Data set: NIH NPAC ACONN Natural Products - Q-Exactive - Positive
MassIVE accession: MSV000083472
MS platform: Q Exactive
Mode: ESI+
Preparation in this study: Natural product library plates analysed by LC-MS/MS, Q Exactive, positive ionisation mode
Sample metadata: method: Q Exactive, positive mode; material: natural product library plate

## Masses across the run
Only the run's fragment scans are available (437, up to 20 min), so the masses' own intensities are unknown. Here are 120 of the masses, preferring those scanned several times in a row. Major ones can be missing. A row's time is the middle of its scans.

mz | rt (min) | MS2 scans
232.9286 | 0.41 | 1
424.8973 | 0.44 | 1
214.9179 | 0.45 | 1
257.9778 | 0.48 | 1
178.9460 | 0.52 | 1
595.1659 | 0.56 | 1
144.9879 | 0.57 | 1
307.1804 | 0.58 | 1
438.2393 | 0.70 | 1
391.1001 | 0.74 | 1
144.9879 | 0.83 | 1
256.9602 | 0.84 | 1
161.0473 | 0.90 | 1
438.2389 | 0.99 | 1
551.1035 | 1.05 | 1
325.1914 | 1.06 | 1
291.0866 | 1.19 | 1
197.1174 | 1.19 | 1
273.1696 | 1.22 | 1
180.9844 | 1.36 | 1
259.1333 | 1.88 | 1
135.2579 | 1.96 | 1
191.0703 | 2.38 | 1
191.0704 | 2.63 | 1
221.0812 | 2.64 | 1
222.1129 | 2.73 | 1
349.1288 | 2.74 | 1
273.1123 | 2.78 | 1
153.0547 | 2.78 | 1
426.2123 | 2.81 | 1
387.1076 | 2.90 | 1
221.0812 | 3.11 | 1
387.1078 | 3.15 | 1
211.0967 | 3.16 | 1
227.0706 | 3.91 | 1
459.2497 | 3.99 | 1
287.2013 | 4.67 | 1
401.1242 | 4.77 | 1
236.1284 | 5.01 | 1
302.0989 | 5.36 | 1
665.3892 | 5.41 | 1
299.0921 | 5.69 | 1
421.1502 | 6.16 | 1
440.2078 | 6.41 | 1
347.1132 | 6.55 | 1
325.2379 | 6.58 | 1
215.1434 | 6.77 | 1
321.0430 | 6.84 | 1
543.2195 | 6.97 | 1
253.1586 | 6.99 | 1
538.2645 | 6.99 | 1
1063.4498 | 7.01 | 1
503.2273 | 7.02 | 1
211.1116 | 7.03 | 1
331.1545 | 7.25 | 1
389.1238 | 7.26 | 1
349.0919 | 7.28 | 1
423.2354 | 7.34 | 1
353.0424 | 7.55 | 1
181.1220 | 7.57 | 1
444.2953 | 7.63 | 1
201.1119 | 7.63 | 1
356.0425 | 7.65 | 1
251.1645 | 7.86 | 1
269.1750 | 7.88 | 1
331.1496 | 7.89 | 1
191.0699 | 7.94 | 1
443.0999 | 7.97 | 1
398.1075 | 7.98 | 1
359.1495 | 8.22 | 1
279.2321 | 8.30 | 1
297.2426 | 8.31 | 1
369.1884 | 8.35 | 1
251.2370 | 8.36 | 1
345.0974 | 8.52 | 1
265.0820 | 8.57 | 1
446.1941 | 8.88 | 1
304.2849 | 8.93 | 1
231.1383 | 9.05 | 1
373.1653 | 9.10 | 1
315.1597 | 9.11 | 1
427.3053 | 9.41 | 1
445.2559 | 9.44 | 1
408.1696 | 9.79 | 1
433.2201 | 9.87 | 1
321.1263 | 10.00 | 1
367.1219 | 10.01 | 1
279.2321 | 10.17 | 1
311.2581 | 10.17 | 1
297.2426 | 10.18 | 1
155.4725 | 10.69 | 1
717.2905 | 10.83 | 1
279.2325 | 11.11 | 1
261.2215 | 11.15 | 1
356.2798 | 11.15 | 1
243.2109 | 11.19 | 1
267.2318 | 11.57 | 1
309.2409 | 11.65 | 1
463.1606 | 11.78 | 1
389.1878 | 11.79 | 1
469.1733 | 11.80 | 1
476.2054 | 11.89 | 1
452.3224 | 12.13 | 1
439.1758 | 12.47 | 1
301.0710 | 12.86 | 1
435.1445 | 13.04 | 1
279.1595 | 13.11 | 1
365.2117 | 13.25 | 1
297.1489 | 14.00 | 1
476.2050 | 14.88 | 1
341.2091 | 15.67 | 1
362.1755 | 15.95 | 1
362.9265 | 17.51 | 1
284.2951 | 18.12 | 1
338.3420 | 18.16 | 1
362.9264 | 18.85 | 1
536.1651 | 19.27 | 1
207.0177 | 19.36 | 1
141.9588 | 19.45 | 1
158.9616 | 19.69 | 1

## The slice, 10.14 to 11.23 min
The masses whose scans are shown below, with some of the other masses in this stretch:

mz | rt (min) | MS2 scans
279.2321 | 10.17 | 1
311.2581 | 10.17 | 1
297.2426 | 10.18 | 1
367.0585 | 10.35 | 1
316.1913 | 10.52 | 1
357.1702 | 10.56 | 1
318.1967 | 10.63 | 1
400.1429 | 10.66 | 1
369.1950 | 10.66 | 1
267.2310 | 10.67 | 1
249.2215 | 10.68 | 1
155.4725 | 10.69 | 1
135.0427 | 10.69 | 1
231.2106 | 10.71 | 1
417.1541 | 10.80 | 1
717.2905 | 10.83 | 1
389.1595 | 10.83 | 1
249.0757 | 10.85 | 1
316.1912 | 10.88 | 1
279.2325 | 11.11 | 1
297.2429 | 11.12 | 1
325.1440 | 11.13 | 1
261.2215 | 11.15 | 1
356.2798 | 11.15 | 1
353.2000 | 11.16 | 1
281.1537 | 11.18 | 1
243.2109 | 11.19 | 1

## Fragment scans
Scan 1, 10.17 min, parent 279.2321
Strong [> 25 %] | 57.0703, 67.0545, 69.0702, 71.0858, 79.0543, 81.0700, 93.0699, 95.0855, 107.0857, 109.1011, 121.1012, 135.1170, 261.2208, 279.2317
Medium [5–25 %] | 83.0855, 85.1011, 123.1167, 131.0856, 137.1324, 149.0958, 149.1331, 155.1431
Peaks explained: 95.0855 C7H11+, 81.0700 C6H9+, 67.0545 C5H7+. Composition C18H31O2+; not identified further. Confidence 1.00. Class: Fatty Acyls.

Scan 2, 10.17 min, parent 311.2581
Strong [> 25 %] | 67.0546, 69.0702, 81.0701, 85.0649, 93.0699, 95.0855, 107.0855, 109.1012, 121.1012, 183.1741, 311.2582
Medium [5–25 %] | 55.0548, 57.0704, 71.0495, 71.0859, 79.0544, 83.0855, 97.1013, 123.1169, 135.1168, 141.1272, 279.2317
Peaks explained: 121.1012 C9H13+, 109.1012 C8H13+, 95.0855 C7H11+, 85.0649 C5H9O+, 81.0701 C6H9+, 67.0546 C5H7+. Probably FA 18:2;O methyl ester, C19H34O3, as [M+H]+. Confidence 0.73.

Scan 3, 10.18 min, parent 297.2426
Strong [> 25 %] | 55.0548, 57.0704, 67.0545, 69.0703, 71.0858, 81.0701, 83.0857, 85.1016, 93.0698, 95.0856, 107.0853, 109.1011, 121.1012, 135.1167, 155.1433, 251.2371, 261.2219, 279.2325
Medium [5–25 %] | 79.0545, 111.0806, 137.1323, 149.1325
Fragments: 261.2219 C18H29O+, 95.0856 C7H11+, 83.0857 C6H11+, 81.0701 C6H9+, 67.0545 C5H7+, 57.0704 C4H9+. A weak lead: FA 18:1;O2, C18H34O4, [M+H-H2O]+. Confidence 0.53.

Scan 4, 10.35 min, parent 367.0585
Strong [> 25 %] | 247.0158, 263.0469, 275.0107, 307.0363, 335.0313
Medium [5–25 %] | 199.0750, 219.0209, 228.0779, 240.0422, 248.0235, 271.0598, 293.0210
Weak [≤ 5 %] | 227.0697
Assigned ions: 335.0313 C16H12ClO6+, 307.0363 C15H12ClO5+, 293.0210 C14H10ClO5+, 275.0107 C14H8ClO4+, 263.0469 C14H12ClO3+, 247.0158 C13H8ClO3+. C17H16ClO7+; most likely C17H15ClO7 as [M+H]+. No structure assigned. Confidence 0.91.
Ranked candidates for C17H15ClO7 [M+H]+: COC(=O)C=C(Cl)c1oc2cc(C)cc(O)c2c(=O)c1CC(=O)OC (in silico) (0.13); none of these (0.87)

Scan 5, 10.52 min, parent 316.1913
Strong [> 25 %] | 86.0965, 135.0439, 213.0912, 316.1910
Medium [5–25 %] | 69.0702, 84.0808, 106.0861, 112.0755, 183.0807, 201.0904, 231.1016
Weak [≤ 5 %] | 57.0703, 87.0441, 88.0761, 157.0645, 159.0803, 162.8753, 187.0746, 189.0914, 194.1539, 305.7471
Fragments: 135.0439 C8H7O2+, 86.0965 C5H12N+. Tentative: piperettine (C19H25NO3, [M+H]+), O=C(CCCCC=Cc1ccc2c(c1)OCO2)N1CCCCC1, or a close isomer. Class: Organoheterocyclic compounds / Benzodioxoles.

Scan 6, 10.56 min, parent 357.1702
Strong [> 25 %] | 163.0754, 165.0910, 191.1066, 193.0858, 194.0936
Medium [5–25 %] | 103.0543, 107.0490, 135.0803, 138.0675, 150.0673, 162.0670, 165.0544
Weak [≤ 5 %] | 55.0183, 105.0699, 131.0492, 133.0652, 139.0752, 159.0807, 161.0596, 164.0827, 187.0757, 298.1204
Composition C21H25O5+; not identified further. Confidence 1.00. Class: Organooxygen compounds.

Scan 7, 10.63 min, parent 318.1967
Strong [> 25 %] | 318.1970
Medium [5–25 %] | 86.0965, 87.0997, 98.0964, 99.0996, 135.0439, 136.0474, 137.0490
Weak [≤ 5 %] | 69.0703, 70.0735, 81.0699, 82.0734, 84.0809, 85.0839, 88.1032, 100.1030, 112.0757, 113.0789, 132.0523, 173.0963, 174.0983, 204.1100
Low-mass fragments fit 112.0757 C6H10NO+, 98.0964 C6H12N+, 86.0965 C5H12N+, 84.0809 C5H10N+, 81.0699 C6H9+. Possible markers: 86.0965 (leucine or isoleucine immonium).

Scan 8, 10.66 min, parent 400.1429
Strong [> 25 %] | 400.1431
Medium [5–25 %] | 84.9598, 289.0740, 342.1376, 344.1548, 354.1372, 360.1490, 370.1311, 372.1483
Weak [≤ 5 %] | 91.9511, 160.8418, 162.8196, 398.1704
Losses from the precursor: CO to 372.1483, CH2O to 370.1311, CH2O2 to 354.1372.

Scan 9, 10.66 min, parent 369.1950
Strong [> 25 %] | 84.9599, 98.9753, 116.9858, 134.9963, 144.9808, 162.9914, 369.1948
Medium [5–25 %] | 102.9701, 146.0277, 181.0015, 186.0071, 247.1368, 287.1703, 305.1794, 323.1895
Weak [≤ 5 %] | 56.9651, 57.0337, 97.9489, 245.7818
Probably not a sample metabolite as such: calcium adduct ion, CaC18H33O5+. Confidence 0.63.

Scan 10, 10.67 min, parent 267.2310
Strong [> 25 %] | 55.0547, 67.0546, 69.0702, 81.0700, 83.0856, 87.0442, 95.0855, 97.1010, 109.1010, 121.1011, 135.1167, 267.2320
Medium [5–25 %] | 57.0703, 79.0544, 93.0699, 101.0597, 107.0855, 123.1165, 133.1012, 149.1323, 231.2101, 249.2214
Fragments: 95.0855 C7H11+, 87.0442 C4H7O2+, 81.0700 C6H9+. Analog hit: FA 18:1 | [M+H-H2O]+ | delta +1.9793 | +O -CH2. 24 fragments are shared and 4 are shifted. That gives C17H31O2+. The link is tentative.

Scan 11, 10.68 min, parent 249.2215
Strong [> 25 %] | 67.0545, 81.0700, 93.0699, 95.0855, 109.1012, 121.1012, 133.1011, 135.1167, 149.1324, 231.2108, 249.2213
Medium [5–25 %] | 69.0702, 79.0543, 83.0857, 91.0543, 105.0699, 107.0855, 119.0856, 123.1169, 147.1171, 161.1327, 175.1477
Fragments: 231.2108 C17H27+, 109.1012 C8H13+, 95.0855 C7H11+, 81.0700 C6H9+. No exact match. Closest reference: FA 16:1 ([M+H-H2O]+ 237.2213), shifted by +12.0000 (+C). (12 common, 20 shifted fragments) Ion formula C17H29O+. The scaffold is a hypothesis.

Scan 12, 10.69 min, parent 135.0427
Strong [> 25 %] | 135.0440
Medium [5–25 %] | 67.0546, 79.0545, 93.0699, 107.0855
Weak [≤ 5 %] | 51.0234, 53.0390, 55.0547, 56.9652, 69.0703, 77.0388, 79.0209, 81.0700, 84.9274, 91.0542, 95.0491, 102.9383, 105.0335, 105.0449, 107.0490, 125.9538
Low-mass fragments fit 107.0490 C7H7O+, 95.0491 C6H7O+, 79.0545 C6H7+, 67.0546 C5H7+, 53.0390 C4H5+.

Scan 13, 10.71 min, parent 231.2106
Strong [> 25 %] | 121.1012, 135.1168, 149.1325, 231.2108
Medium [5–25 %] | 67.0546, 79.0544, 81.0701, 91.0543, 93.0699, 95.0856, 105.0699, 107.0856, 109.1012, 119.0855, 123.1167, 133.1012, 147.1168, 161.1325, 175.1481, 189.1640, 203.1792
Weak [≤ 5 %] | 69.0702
Assigned ions: 149.1325 C11H17+, 135.1168 C10H15+, 121.1012 C9H13+. Composition C17H27+; not identified further. Confidence 1.00.

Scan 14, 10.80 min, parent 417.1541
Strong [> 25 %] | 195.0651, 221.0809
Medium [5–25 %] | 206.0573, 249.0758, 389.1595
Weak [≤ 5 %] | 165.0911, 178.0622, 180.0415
Fragments: 389.1595 C21H25O7+, 249.0758 C13H13O5+, 221.0809 C12H13O4+, 195.0651 C10H11O4+. Tentative composition C22H25O8+. Confidence 0.80.

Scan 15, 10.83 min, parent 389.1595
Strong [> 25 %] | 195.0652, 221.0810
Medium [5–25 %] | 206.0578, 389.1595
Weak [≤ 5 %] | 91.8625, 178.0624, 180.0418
Fragment formulas: 221.0810 C12H13O4+, 195.0652 C10H11O4+. C21H25O7+; most likely C21H24O7 as [M+H]+. No structure assigned. Confidence 0.99. Class: Linear 1,3-diarylpropanoids.
Ranked candidates for C21H24O7 [M+H]+: COc1cc(OC)c(C(=O)C=Cc2cc(OC)c(OC)cc2OC)c(OC)c1 (0.11); 1,3-bis(2,4,6-trimethoxyphenyl)prop-2-en-1-one, COc1cc(OC)c(C=CC(=O)c2c(OC)cc(OC)cc2OC)c(OC)c1 (0.07); COc1cc(OC)c(C(=O)C=Cc2cc(OC)c(OC)c(OC)c2)c(OC)c1 (0.04); 2,3,4,2',4',6'-Hexamethoxychalcone, COc1cc(OC)c(C(=O)C=Cc2ccc(OC)c(OC)c2OC)c(OC)c1 (0.03); none of these (0.75)

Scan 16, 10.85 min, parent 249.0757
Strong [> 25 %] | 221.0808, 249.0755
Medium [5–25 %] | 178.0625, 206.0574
C13H13O5+; most likely C13H12O5 as [M+H]+. No structure assigned. Confidence 0.90.
Ranked candidates for C13H12O5 [M+H]+: 3-(2,4,5-trimethoxyphenyl)cyclobut-3-ene-1,2-dione, COc1cc(OC)c(-c2cc(=O)c2=O)cc1OC (0.11); 4,7-dimethoxy-3-methyl-2-oxochromene-5-carbaldehyde, COc1cc(C=O)c2c(OC)c(C)c(=O)oc2c1 (0.05); 3-formyloxy-5-[(3Z)-penta-1,3-dien-3-yl]oxybenzoic acid, C=CC(=CC)Oc1cc(OC=O)cc(C(=O)O)c1 (0.04); none of these (0.80)

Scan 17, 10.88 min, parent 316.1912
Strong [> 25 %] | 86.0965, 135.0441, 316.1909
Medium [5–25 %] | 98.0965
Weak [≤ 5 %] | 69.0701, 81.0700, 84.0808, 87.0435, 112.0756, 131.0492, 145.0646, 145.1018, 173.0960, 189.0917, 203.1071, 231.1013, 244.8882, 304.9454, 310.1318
Assigned product ions: 135.0441 C8H7O2+, 98.0965 C6H12N+, 86.0965 C5H12N+. C19H26NO3+; most likely C19H25NO3 as [M+H]+. No structure assigned. Confidence 0.99. Class: Benzodioxoles.

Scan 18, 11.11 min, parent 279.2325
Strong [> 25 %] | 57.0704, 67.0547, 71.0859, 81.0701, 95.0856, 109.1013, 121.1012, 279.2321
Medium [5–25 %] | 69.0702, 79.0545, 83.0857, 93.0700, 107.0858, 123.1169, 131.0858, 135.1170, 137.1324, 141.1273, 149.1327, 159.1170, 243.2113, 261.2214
Fragments: 95.0856 C7H11+, 81.0701 C6H9+, 67.0547 C5H7+. Composition C18H31O2+; not identified further. Confidence 1.00.

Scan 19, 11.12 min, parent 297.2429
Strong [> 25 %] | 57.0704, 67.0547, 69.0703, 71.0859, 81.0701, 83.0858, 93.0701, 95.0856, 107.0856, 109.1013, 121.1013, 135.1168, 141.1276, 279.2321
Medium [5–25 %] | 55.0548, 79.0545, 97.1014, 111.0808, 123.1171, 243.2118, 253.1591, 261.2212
A weak lead: FA 18:1;O2, C18H34O4, [M+H-H2O]+. Confidence 0.53.

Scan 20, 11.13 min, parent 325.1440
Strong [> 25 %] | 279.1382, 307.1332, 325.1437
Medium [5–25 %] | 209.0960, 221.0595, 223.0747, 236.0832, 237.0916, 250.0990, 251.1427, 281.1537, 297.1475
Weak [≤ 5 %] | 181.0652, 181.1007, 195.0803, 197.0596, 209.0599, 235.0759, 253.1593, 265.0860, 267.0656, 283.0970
Assigned ions: 307.1332 C20H19O3+, 279.1382 C19H19O2+. Composition C20H21O4+; not identified further. Confidence 0.99.

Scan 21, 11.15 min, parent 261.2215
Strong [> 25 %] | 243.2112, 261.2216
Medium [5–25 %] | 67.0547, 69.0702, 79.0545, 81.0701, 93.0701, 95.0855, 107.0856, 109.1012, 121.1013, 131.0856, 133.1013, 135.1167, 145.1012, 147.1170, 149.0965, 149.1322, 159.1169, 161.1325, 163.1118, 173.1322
Assigned ions: 243.2112 C18H27+, 81.0701 C6H9+. Composition C18H29O+; not identified further. Confidence 1.00. Class: Fatty Acyls.

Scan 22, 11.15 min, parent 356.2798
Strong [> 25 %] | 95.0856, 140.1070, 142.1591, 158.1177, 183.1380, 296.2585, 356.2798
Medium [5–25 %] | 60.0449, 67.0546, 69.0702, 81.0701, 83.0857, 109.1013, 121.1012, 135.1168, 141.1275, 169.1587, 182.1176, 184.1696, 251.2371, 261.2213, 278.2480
C20H38NO4+; most likely C20H37NO4 as [M+H]+. No structure assigned. Confidence 0.81.

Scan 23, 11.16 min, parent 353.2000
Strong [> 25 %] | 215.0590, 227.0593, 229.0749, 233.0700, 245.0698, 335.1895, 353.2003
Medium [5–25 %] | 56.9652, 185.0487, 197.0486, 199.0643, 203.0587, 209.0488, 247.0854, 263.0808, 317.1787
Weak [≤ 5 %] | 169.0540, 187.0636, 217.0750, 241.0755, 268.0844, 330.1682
Losses from the precursor: H2O to 335.1895, 2 H2O to 317.1787.

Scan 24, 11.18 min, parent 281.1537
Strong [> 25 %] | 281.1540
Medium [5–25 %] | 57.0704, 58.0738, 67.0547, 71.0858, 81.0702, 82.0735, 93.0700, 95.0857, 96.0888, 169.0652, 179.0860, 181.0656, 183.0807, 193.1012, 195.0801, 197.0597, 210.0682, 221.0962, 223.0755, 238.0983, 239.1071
Assigned ions: 197.0597 C13H9O2+, 81.0702 C6H9+. Tentative composition C19H21O2+. Confidence 0.84.
Ranked candidates for C19H20O2 [M+H]+: 4-O-Methylhonokiol, C=CCc1ccc(O)c(-c2ccc(OC)c(CC=C)c2)c1 (0.27); 2-(2-methoxy-5-prop-2-enylphenyl)-4-prop-2-enylphenol, C=CCc1ccc(O)c(-c2cc(CC=C)ccc2OC)c1 (0.04); 4-(4-methoxy-3-prop-2-enylphenyl)-2-prop-2-enylphenol, C=CCc1cc(-c2ccc(OC)c(CC=C)c2)ccc1O (0.04); none of these (0.65)

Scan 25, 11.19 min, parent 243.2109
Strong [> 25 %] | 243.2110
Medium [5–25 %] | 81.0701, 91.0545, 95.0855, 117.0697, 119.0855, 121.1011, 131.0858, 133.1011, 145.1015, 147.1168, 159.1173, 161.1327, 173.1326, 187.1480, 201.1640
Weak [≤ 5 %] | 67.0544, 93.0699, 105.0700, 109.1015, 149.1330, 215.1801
Assigned ions: 187.1480 C14H19+, 173.1326 C13H17+, 161.1327 C12H17+, 159.1173 C12H15+, 145.1015 C11H13+, 131.0858 C10H11+. Composition C18H27+; not identified further. Confidence 1.00.

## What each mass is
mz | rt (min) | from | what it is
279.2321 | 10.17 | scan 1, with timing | probably [M+H-2H2O]+ of the molecule that gives 297.2426 (tentatively FA 18:1;O2)
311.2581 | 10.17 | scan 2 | likely FA 18:2;O methyl ester, C19H34O3 [M+H]+
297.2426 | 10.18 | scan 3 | tentatively FA 18:1;O2, C18H34O4 [M+H-H2O]+
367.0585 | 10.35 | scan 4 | probably C17H15ClO7 [M+H]+
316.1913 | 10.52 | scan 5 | tentatively piperettine or an isomer, C19H25NO3 [M+H]+
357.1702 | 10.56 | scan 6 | C21H25O5+
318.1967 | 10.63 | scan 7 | unlabelled
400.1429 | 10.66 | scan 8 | unlabelled
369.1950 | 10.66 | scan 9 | probably a calcium adduct ion
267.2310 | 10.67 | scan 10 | C17H31O2+
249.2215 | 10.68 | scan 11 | C17H29O+
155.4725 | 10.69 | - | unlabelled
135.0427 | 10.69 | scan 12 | unlabelled
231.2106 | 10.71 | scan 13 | C17H27+
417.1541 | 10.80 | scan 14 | tentatively C22H25O8+
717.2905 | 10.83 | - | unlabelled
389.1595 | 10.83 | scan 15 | probably C21H24O7 [M+H]+
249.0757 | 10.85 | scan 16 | probably C13H12O5 [M+H]+
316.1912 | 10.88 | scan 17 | probably C19H25NO3 [M+H]+
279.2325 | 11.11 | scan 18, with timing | probably [M+H-2H2O]+ of the molecule that gives 297.2429 (tentatively FA 18:1;O2)
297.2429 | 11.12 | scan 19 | tentatively FA 18:1;O2, C18H34O4 [M+H-H2O]+
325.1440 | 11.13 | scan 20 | C20H21O4+
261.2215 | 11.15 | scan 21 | C18H29O+
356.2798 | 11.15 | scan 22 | probably C20H37NO4 [M+H]+
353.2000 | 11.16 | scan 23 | unlabelled
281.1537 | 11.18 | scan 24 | tentatively C19H21O2+
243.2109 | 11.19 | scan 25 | C18H27+

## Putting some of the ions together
- At 10.18 min, 2 masses probably come from one molecule, tentatively FA 18:1;O2 (C18H34O4): 297.2426 [M+H-H2O]+ and 279.2321 [M+H-2H2O]+.
- At 11.12 min, 2 masses probably come from one molecule, tentatively FA 18:1;O2 (C18H34O4): 297.2429 [M+H-H2O]+ and 279.2325 [M+H-2H2O]+.